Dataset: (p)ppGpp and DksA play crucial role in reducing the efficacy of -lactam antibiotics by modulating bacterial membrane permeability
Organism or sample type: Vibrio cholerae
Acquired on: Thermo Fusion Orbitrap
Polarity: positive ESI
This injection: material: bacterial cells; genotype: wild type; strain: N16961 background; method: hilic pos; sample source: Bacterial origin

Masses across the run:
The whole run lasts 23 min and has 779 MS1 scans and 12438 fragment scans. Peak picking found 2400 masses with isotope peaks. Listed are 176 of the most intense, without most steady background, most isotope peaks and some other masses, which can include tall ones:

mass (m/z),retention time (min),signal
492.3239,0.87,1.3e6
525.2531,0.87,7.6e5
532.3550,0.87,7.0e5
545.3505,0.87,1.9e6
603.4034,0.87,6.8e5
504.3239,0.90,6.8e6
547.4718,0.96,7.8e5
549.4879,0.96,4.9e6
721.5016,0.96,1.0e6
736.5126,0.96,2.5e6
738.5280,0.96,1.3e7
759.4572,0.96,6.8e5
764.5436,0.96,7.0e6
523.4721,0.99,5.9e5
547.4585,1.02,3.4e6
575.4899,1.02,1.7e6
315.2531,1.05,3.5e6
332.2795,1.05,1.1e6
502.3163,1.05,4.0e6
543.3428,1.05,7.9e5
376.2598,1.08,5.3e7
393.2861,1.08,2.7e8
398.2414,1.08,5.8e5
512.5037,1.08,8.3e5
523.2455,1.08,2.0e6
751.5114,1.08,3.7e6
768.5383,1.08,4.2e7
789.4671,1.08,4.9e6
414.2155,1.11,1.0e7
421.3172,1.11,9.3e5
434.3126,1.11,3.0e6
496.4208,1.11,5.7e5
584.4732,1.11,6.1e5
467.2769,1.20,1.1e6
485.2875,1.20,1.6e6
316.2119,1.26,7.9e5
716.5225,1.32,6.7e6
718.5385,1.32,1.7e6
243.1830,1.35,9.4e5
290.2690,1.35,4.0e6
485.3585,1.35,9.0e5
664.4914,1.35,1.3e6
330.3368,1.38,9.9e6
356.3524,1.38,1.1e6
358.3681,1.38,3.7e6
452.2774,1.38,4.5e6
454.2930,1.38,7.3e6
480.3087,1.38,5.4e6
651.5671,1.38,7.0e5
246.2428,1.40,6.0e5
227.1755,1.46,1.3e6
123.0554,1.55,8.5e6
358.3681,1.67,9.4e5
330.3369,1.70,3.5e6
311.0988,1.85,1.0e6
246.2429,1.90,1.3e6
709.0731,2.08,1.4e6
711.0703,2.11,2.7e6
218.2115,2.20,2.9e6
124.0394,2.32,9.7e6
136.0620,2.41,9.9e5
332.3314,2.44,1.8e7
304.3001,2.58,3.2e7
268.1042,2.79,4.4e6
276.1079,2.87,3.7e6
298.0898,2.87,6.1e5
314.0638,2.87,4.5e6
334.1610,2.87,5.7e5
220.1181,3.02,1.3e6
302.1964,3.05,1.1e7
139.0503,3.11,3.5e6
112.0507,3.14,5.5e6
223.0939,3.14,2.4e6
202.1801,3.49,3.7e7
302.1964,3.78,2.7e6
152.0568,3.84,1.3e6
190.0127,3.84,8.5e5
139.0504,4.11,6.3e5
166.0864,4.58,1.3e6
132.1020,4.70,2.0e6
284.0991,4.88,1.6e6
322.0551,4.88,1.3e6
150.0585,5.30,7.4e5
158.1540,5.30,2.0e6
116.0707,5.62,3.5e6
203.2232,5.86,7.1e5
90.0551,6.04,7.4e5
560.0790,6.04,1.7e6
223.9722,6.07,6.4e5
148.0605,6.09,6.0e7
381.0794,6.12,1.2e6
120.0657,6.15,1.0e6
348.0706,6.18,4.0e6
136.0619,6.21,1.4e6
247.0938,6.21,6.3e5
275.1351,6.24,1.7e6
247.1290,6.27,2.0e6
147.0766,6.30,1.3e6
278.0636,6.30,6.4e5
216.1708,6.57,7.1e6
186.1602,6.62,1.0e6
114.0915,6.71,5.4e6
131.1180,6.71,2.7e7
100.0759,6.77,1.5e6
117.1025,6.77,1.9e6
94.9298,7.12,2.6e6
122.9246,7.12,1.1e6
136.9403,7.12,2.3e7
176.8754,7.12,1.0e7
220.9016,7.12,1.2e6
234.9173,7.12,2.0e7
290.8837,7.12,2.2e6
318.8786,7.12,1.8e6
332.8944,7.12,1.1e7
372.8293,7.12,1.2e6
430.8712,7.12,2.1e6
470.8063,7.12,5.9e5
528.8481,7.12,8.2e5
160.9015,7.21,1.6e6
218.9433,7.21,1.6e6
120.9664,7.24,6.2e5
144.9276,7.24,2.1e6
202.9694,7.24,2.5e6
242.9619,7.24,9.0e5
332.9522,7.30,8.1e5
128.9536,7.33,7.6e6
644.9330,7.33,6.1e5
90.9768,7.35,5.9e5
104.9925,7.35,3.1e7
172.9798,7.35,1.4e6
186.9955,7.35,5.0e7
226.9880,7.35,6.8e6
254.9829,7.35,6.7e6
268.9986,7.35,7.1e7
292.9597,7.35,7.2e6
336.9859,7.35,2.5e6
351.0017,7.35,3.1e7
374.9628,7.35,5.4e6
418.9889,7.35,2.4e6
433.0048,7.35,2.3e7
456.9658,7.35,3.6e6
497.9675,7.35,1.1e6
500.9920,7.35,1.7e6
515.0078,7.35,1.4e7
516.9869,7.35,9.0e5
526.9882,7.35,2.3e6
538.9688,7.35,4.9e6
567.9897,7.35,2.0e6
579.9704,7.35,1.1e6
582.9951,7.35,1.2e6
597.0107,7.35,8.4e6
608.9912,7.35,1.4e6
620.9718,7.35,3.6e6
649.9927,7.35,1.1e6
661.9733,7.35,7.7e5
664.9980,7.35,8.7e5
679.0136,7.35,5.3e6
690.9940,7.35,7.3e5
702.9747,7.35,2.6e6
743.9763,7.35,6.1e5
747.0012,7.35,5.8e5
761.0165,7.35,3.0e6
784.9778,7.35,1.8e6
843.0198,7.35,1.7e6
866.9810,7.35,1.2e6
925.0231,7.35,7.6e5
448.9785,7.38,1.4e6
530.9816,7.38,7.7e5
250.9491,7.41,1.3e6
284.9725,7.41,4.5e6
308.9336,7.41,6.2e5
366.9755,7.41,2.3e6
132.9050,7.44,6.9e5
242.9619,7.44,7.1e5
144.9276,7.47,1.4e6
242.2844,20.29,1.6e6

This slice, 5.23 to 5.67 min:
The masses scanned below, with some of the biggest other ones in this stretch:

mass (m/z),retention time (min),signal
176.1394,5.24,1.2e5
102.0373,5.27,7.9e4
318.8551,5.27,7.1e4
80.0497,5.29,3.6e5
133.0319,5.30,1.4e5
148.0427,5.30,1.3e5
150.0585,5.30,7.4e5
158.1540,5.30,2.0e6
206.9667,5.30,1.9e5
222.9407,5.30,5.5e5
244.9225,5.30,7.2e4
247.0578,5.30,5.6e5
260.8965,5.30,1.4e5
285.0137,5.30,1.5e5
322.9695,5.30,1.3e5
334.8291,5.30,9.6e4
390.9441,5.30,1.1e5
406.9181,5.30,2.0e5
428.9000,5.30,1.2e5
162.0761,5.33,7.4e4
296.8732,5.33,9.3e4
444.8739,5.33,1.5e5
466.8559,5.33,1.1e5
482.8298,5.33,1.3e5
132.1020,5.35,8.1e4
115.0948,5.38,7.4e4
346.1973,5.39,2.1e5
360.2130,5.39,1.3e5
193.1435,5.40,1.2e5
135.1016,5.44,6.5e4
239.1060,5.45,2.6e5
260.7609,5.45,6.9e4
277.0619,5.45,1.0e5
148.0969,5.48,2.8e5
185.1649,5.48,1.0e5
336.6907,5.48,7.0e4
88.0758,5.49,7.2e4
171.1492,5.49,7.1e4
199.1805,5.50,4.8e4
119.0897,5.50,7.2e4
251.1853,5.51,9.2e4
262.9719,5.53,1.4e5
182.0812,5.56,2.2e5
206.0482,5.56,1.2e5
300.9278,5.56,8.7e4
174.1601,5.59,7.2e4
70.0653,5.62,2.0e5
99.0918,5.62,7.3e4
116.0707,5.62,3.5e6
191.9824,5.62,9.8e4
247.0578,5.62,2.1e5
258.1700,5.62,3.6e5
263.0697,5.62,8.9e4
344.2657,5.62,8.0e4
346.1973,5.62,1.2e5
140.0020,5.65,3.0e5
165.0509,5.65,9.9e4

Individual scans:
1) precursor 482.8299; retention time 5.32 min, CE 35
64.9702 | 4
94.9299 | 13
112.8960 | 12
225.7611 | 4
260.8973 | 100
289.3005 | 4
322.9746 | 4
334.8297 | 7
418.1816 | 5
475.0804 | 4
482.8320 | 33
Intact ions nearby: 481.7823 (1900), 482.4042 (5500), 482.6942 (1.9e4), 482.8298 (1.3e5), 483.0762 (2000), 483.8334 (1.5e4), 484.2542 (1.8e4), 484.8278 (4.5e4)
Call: Likely inorganic or metal-containing ion. Estimated probability 0.80.

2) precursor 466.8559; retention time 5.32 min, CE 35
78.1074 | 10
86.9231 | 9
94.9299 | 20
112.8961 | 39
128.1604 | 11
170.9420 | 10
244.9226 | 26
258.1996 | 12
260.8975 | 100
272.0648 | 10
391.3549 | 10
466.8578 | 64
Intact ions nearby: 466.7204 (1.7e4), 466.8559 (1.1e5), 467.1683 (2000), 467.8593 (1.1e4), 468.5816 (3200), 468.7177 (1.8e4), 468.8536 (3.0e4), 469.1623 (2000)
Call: Likely inorganic or metal-containing ion. Estimated probability 0.80.

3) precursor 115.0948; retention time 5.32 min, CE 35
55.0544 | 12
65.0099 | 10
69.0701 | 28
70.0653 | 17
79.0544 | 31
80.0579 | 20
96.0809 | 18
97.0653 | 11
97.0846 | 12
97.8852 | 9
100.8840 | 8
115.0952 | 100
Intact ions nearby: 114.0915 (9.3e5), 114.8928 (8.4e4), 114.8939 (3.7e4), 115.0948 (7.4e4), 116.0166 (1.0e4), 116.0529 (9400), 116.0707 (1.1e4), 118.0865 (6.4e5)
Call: [M+H]+ of C6H11NO; best candidate, uncertain: Caprolactam, OC1=NCCCCC1. What was isolated is the M+1 isotope of that ion. Estimated probability 0.68. The spectrum may be mixed.

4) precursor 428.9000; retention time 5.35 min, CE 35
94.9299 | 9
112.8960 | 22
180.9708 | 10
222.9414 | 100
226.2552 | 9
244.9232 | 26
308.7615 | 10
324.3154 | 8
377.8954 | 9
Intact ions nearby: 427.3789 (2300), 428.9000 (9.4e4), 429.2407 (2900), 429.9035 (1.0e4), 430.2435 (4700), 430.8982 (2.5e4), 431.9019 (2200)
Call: Likely inorganic or metal-containing ion. Estimated probability 0.80.

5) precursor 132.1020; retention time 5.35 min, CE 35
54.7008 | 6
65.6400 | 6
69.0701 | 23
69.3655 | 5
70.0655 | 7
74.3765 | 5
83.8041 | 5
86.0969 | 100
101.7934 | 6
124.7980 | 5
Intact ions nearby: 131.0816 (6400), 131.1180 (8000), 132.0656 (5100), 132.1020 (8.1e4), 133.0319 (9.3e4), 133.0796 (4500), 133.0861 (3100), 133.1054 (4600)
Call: Ion C6H14NO2+, likely [M+H]+ of C6H13NO2; structure open. Estimated probability 0.85. Likely class: Carboxylic acids and derivatives.
Annotated peaks:
  69.0701: C5H9+ loss of CH5NO2
  70.0655: C4H8N+ loss of C2H6O2
  86.0969: C5H12N+ loss of CH2O2
Possible structures for C6H13NO2 [M+H]+ (probability):
  43% Isoleucine, CCC(C)C(N)C(=O)O
  8% Leucine, CC(C)CC(N)C(=O)O
  3% Norleucine, CCCCC(N)C(=O)O
  46% not listed

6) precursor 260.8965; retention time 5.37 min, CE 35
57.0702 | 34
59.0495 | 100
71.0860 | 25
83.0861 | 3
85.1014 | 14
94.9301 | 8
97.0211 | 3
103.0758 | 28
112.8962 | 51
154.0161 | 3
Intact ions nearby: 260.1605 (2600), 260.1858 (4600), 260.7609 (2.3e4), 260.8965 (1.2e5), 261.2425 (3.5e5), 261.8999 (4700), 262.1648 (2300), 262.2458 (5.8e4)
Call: By mass alone: 59.0495 C3H7O+, 57.0702 C4H9+. No formula scored well. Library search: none. The spectrum may be mixed.

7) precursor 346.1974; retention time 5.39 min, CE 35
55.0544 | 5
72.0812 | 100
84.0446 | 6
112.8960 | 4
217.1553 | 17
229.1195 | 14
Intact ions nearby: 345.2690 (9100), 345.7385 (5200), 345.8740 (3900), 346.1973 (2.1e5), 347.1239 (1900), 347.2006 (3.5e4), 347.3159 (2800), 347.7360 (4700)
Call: [M+H]+ of C15H27N3O6; a weak lead is Val-Glu-Val, CC(C)C(N)C(=O)NC(CCC(=O)O)C(=O)NC(C(=O)O)C(C)C or something close to it. Estimated probability 0.50. Likely class: Carboxylic acids and derivatives.
Annotated peaks:
  55.0544: C4H7+
  72.0812: C4H10N+
  84.0446: C4H6NO+
  217.1553: C10H21N2O3+
  229.1195: C10H17N2O4+

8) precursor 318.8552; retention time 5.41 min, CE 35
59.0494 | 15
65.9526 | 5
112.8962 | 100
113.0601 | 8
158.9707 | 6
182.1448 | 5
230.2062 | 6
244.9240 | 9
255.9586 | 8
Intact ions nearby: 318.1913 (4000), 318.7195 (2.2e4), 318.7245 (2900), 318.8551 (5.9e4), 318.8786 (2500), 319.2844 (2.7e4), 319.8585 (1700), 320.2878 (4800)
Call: Likely inorganic or metal-containing ion. Estimated probability 0.80.

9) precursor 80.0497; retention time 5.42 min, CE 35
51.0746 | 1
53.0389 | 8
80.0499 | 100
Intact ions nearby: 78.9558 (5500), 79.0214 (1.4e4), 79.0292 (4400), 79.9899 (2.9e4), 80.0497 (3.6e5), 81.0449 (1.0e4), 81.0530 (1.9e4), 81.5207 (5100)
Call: Ion formula C5H6N+; adduct and structure open. A better scan would help confirm this. Estimated probability 0.97.
Annotated peaks:
  53.0389: C4H5+ loss of HCN
  80.0499: C5H6N+ precursor

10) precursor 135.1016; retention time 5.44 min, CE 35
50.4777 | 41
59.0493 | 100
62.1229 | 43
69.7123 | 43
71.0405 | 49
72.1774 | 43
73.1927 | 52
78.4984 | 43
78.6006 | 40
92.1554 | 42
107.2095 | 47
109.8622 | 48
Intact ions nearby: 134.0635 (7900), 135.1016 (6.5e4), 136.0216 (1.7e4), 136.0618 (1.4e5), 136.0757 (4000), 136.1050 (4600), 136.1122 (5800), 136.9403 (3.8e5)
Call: Ion C6H15O3+, likely [M+H]+ of C6H14O3; structure open. Some main peaks are unassigned, so the spectrum may be mixed.

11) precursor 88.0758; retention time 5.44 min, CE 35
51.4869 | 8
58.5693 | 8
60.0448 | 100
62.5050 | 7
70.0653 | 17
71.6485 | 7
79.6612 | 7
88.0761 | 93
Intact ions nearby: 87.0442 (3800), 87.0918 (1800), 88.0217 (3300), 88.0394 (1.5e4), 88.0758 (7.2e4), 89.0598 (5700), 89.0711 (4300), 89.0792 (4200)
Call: Ion formula C4H10NO+; adduct and structure open. May be an in-source fragment. Estimated probability 0.99.
Annotated peaks:
  60.0448: C2H6NO+ loss of C2H4
  70.0653: C4H8N+ loss of H2O
  88.0761: C4H10NO+ precursor

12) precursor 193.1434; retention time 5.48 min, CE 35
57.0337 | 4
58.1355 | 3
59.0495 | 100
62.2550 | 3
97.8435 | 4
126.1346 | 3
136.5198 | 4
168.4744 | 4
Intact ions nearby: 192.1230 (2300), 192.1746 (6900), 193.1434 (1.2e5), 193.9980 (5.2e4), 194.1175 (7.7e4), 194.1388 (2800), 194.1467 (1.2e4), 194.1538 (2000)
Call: Ion formula C9H21O4+; adduct and structure open. Estimated probability 0.98.
Annotated peaks:
  59.0495: C3H7O+

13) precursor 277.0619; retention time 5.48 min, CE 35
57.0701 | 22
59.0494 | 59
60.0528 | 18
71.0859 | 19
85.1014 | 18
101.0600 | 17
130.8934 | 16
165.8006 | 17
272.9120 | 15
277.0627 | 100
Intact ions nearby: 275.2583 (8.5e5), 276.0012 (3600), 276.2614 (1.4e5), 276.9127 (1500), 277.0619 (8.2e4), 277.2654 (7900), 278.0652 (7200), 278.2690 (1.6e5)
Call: [M+K]+ of C8H18N2O4S, probably 4-(2-Hydroxyethyl)-1-piperazineethanesulfonic acid, O=S(=O)(O)CCN1CCN(CCO)CC1. Estimated probability 0.81. Likely class: Diazinanes. This ion alone may not settle the call.
Annotated peaks:
  57.0701: C4H9+
  59.0494: C3H7O+
  71.0859: C5H11+
  85.1014: C6H13+
  101.0600: C5H9O2+
  277.0627: C8H18KN2O4S+ precursor

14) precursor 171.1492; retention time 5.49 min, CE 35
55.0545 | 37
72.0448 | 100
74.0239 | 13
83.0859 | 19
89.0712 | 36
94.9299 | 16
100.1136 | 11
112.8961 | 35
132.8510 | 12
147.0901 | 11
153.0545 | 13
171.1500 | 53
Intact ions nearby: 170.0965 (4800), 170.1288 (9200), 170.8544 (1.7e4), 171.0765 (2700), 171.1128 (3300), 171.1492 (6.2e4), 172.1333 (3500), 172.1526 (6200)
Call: [M+H]+ of C9H18N2O; best candidate, uncertain: 3-Cyclohexyl-1,1-dimethylurea, CN(C)C(=O)NC1CCCCC1. Estimated probability 0.59.
Annotated peaks:
  55.0545: C4H7+
  72.0448: C3H6NO+ loss of C6H13N
  83.0859: C6H11+ loss of C3H8N2O
  89.0712: C3H9N2O+ loss of C6H10
  171.1500: C9H19N2O+ precursor
Possible structures for C9H18N2O [M+H]+ (probability):
  59% 3-Cyclohexyl-1,1-dimethylurea, CN(C)C(=O)NC1CCCCC1
  5% N,N,4,4,6-pentamethyl-5,6-dihydro-1,3-oxazin-2-amine, CC1CC(C)(C)N=C(N(C)C)O1
  36% not listed

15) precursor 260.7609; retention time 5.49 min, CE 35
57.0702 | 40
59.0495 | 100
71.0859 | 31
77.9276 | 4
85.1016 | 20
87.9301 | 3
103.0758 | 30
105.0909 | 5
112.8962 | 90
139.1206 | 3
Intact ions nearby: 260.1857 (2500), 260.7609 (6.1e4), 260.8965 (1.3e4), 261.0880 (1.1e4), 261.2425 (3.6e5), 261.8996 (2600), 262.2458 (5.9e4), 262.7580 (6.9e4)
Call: By mass alone: 59.0495 C3H7O+, 57.0702 C4H9+. No formula scored well. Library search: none. The spectrum may be mixed.

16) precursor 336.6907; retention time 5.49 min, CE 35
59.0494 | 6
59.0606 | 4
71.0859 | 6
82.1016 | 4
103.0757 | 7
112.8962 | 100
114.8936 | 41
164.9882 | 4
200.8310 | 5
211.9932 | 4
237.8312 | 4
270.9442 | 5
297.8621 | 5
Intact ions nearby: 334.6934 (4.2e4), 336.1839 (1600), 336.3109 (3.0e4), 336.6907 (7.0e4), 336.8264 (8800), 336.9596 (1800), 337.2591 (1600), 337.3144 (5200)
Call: Likely inorganic or metal-containing ion. Estimated probability 0.80.

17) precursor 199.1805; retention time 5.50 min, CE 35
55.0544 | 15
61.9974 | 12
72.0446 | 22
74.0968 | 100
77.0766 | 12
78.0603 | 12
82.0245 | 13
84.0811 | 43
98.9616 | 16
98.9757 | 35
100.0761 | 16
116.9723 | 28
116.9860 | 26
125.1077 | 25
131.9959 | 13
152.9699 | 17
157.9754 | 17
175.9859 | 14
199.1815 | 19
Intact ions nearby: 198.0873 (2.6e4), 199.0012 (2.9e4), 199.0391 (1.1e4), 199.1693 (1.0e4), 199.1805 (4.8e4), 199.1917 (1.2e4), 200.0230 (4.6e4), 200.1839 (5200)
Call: Ion C11H23N2O+, likely [M+H]+ of C11H22N2O; structure open. A better scan would help confirm this. Estimated probability 0.91. The spectrum may be mixed.
Annotated peaks:
  55.0544: C4H7+
  72.0446: C3H6NO+
  74.0968: C4H12N+
  84.0811: C5H10N+
  100.0761: C5H10NO+ loss of C6H13N
  125.1077: C7H13N2+ loss of C4H10O
  199.1815: C11H23N2O+ precursor
Possible structures for C11H22N2O [M+H]+ (probability):
  46% N-(2,2,6,6-tetramethylpiperidin-4-yl)acetamide, CC(=O)NC1CC(C)(C)NC(C)(C)C1
  54% not listed

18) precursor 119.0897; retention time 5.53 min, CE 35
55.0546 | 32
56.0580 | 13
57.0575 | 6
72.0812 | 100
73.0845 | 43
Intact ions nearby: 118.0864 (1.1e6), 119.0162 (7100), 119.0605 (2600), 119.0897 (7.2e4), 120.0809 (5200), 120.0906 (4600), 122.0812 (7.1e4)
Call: Ion formula C5H12NO2+; adduct and structure open. Estimated probability 0.98. Likely class: Carboxylic acids and derivatives. What was isolated is the M+1 isotope of that ion.

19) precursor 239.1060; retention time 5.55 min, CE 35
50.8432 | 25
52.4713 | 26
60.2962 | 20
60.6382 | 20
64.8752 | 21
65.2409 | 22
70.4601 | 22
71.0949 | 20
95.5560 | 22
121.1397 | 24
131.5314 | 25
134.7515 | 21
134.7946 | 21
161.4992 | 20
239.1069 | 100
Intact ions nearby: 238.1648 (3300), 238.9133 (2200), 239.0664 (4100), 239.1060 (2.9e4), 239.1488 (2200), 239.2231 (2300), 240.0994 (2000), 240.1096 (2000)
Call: Comes out with scan 13, and together they fit one molecule, C8H18N2O4S, as [M+K]+ there and [M+H]+ here. The ion is then C8H19N2O4S+.

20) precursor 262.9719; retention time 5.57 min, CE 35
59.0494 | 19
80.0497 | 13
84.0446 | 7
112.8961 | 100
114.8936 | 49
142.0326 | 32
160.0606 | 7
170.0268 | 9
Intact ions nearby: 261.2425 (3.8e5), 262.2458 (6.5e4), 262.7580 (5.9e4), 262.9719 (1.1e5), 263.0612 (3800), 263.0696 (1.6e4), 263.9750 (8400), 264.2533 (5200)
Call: By mass alone: 59.0494 C3H7O+. No formula scored well. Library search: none. The spectrum may be mixed.

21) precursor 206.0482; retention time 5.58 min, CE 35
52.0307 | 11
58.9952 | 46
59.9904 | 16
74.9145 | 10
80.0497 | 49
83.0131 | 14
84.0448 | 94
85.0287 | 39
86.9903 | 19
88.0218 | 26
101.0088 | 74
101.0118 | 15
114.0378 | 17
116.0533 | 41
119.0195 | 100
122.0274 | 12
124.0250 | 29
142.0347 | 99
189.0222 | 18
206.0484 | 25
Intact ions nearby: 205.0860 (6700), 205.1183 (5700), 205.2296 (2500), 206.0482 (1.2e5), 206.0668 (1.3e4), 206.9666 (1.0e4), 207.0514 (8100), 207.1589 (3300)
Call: Best ion formula, uncertain: C7H12NO4S+. This spectrum alone may not be enough to confirm it. Estimated probability 0.84.
Annotated peaks:
  58.9952: C2H3S+
  59.9904: CH2NS+
  80.0497: C5H6N+
  83.0131: C4H3O2+
  84.0448: C4H6NO+
  85.0287: C4H5O2+
  86.9903: C3H3OS+
  88.0218: C3H6NS+
  114.0378: C5H8NS+ loss of C2H4O4
  116.0533: C5H10NS+ loss of C2H2O4
  122.0274: C3H8NO2S+ loss of C4H4O2
  189.0222: C7H9O4S+ loss of NH3
  206.0484: C7H12NO4S+ precursor
Possible structures for C7H11NO4S [M+H]+ (probability):
  21% 4-[[(1R)-1-carboxy-2-sulfanylethyl]amino]but-2-enoic acid, O=C(O)C=CCNC(CS)C(=O)O
  7% O=C(O)CCC1NC(C(=O)O)CS1 (in silico)
  72% not listed

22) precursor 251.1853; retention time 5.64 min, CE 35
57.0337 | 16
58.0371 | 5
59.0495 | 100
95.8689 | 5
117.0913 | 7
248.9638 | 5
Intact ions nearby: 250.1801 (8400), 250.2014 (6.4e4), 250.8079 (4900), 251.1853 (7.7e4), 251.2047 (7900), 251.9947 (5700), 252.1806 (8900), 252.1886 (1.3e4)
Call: [M+H]+ of C12H26O5; a weak lead is Tetrapropylene glycol, CC(O)COC(C)COC(C)COC(C)CO or something close to it. Estimated probability 0.51. Likely class: Organooxygen compounds.
Annotated peaks:
  57.0337: C3H5O+
  59.0495: C3H7O+
  117.0913: C6H13O2+
Possible structures for C12H26O5 [M+H]+ (probability):
  38% Tetrapropylene glycol, CC(O)COC(C)COC(C)COC(C)CO
  7% CC(O)COCC(C)OC(C)COCC(C)O
  6% 1-[2-[2-(2-hydroxypropoxy)propoxy]propoxy]propan-2-ol, CC(O)COCC(C)OCC(C)OCC(C)O
  4% 3-[3-[3-(3-hydroxypropoxy)propoxy]propoxy]propan-1-ol, OCCCOCCCOCCCOCCCO
  45% not listed

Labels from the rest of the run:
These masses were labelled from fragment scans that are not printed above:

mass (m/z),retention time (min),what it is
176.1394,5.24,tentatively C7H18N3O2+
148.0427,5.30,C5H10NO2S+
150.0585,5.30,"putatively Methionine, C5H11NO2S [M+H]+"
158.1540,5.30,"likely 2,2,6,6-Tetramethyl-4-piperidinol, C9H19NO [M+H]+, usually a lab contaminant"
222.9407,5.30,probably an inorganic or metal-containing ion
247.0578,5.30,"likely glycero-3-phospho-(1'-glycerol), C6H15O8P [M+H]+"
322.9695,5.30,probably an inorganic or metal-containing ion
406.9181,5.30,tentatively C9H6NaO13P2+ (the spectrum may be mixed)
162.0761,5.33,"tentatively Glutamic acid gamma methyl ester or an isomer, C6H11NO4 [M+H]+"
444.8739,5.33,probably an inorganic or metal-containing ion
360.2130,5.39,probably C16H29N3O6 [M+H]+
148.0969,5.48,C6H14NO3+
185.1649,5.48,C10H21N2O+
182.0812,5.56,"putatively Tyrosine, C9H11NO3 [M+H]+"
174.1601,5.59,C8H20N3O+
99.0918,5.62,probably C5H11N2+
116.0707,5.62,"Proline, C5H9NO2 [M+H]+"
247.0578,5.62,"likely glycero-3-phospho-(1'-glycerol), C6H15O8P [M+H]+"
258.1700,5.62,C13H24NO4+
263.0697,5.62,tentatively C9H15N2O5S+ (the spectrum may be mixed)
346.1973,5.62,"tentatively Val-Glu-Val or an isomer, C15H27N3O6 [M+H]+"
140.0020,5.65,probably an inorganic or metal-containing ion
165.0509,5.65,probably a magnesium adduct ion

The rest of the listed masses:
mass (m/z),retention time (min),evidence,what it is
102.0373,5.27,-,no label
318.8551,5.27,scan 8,probably an inorganic or metal-containing ion
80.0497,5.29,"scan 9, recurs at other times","probably C5H6N+ (perhaps background, or a peak's tail)"
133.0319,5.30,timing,probably [M+H-NH3]+ of the molecule that gives 150.0585 (putatively Methionine)
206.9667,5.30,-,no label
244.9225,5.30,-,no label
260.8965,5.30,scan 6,no label
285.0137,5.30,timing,probably [M+K]+ of the molecule that gives 247.0578 (likely glycero-3-phospho-(1'-glycerol))
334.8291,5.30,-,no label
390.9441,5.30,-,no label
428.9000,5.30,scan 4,probably an inorganic or metal-containing ion
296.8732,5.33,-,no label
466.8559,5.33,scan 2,probably an inorganic or metal-containing ion
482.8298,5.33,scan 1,probably an inorganic or metal-containing ion
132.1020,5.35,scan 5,probably C6H13NO2 [M+H]+
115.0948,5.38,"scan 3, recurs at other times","perhaps an isotope peak of C6H12NO+ (perhaps background, or a peak's tail)"
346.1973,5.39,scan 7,"tentatively Val-Glu-Val or an isomer, C15H27N3O6 [M+H]+"
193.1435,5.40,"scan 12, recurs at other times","C9H21O4+ (perhaps background, or a peak's tail)"
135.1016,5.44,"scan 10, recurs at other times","probably C6H14O3 [M+H]+ (the spectrum may be mixed) (perhaps background, or a peak's tail)"
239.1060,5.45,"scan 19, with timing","probably [M+H]+ of the molecule that gives 277.0619 (C8H18N2O4S), usually a lab contaminant"
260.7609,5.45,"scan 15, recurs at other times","no label (perhaps background, or a peak's tail)"
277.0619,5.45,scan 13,"likely 4-(2-Hydroxyethyl)-1-piperazineethanesulfonic acid, C8H18N2O4S [M+K]+, usually a lab contaminant"
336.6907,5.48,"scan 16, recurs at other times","probably an inorganic or metal-containing ion (perhaps background, or a peak's tail)"
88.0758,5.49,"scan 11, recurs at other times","C4H10NO+ (perhaps background, or a peak's tail)"
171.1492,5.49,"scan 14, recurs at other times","tentatively 3-Cyclohexyl-1,1-dimethylurea, C9H18N2O [M+H]+ (perhaps background, or a peak's tail)"
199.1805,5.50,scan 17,probably C11H22N2O [M+H]+ (the spectrum may be mixed)
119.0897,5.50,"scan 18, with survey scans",probably an isotope peak of 118.0864
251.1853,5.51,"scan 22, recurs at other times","tentatively Tetrapropylene glycol or an isomer, C12H26O5 [M+H]+, usually a lab contaminant (perhaps background, or a peak's tail)"
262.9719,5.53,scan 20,no label
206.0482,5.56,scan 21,tentatively C7H12NO4S+
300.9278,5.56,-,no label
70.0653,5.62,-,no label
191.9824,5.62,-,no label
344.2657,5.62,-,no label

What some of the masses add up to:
- At 5.30 min, 2 masses probably come from one molecule, putatively Methionine (C5H11NO2S): 150.0585 [M+H]+ and 133.0319 [M+H-NH3]+.
- At 5.30 min, 2 masses probably come from one molecule, likely glycero-3-phospho-(1'-glycerol) (C6H15O8P): 247.0578 [M+H]+ and 285.0137 [M+K]+.
- At 5.45 min, 2 masses probably come from one molecule, likely 4-(2-Hydroxyethyl)-1-piperazineethanesulfonic acid (C8H18N2O4S), usually a lab contaminant: 277.0619 [M+K]+ and 239.1060 [M+H]+.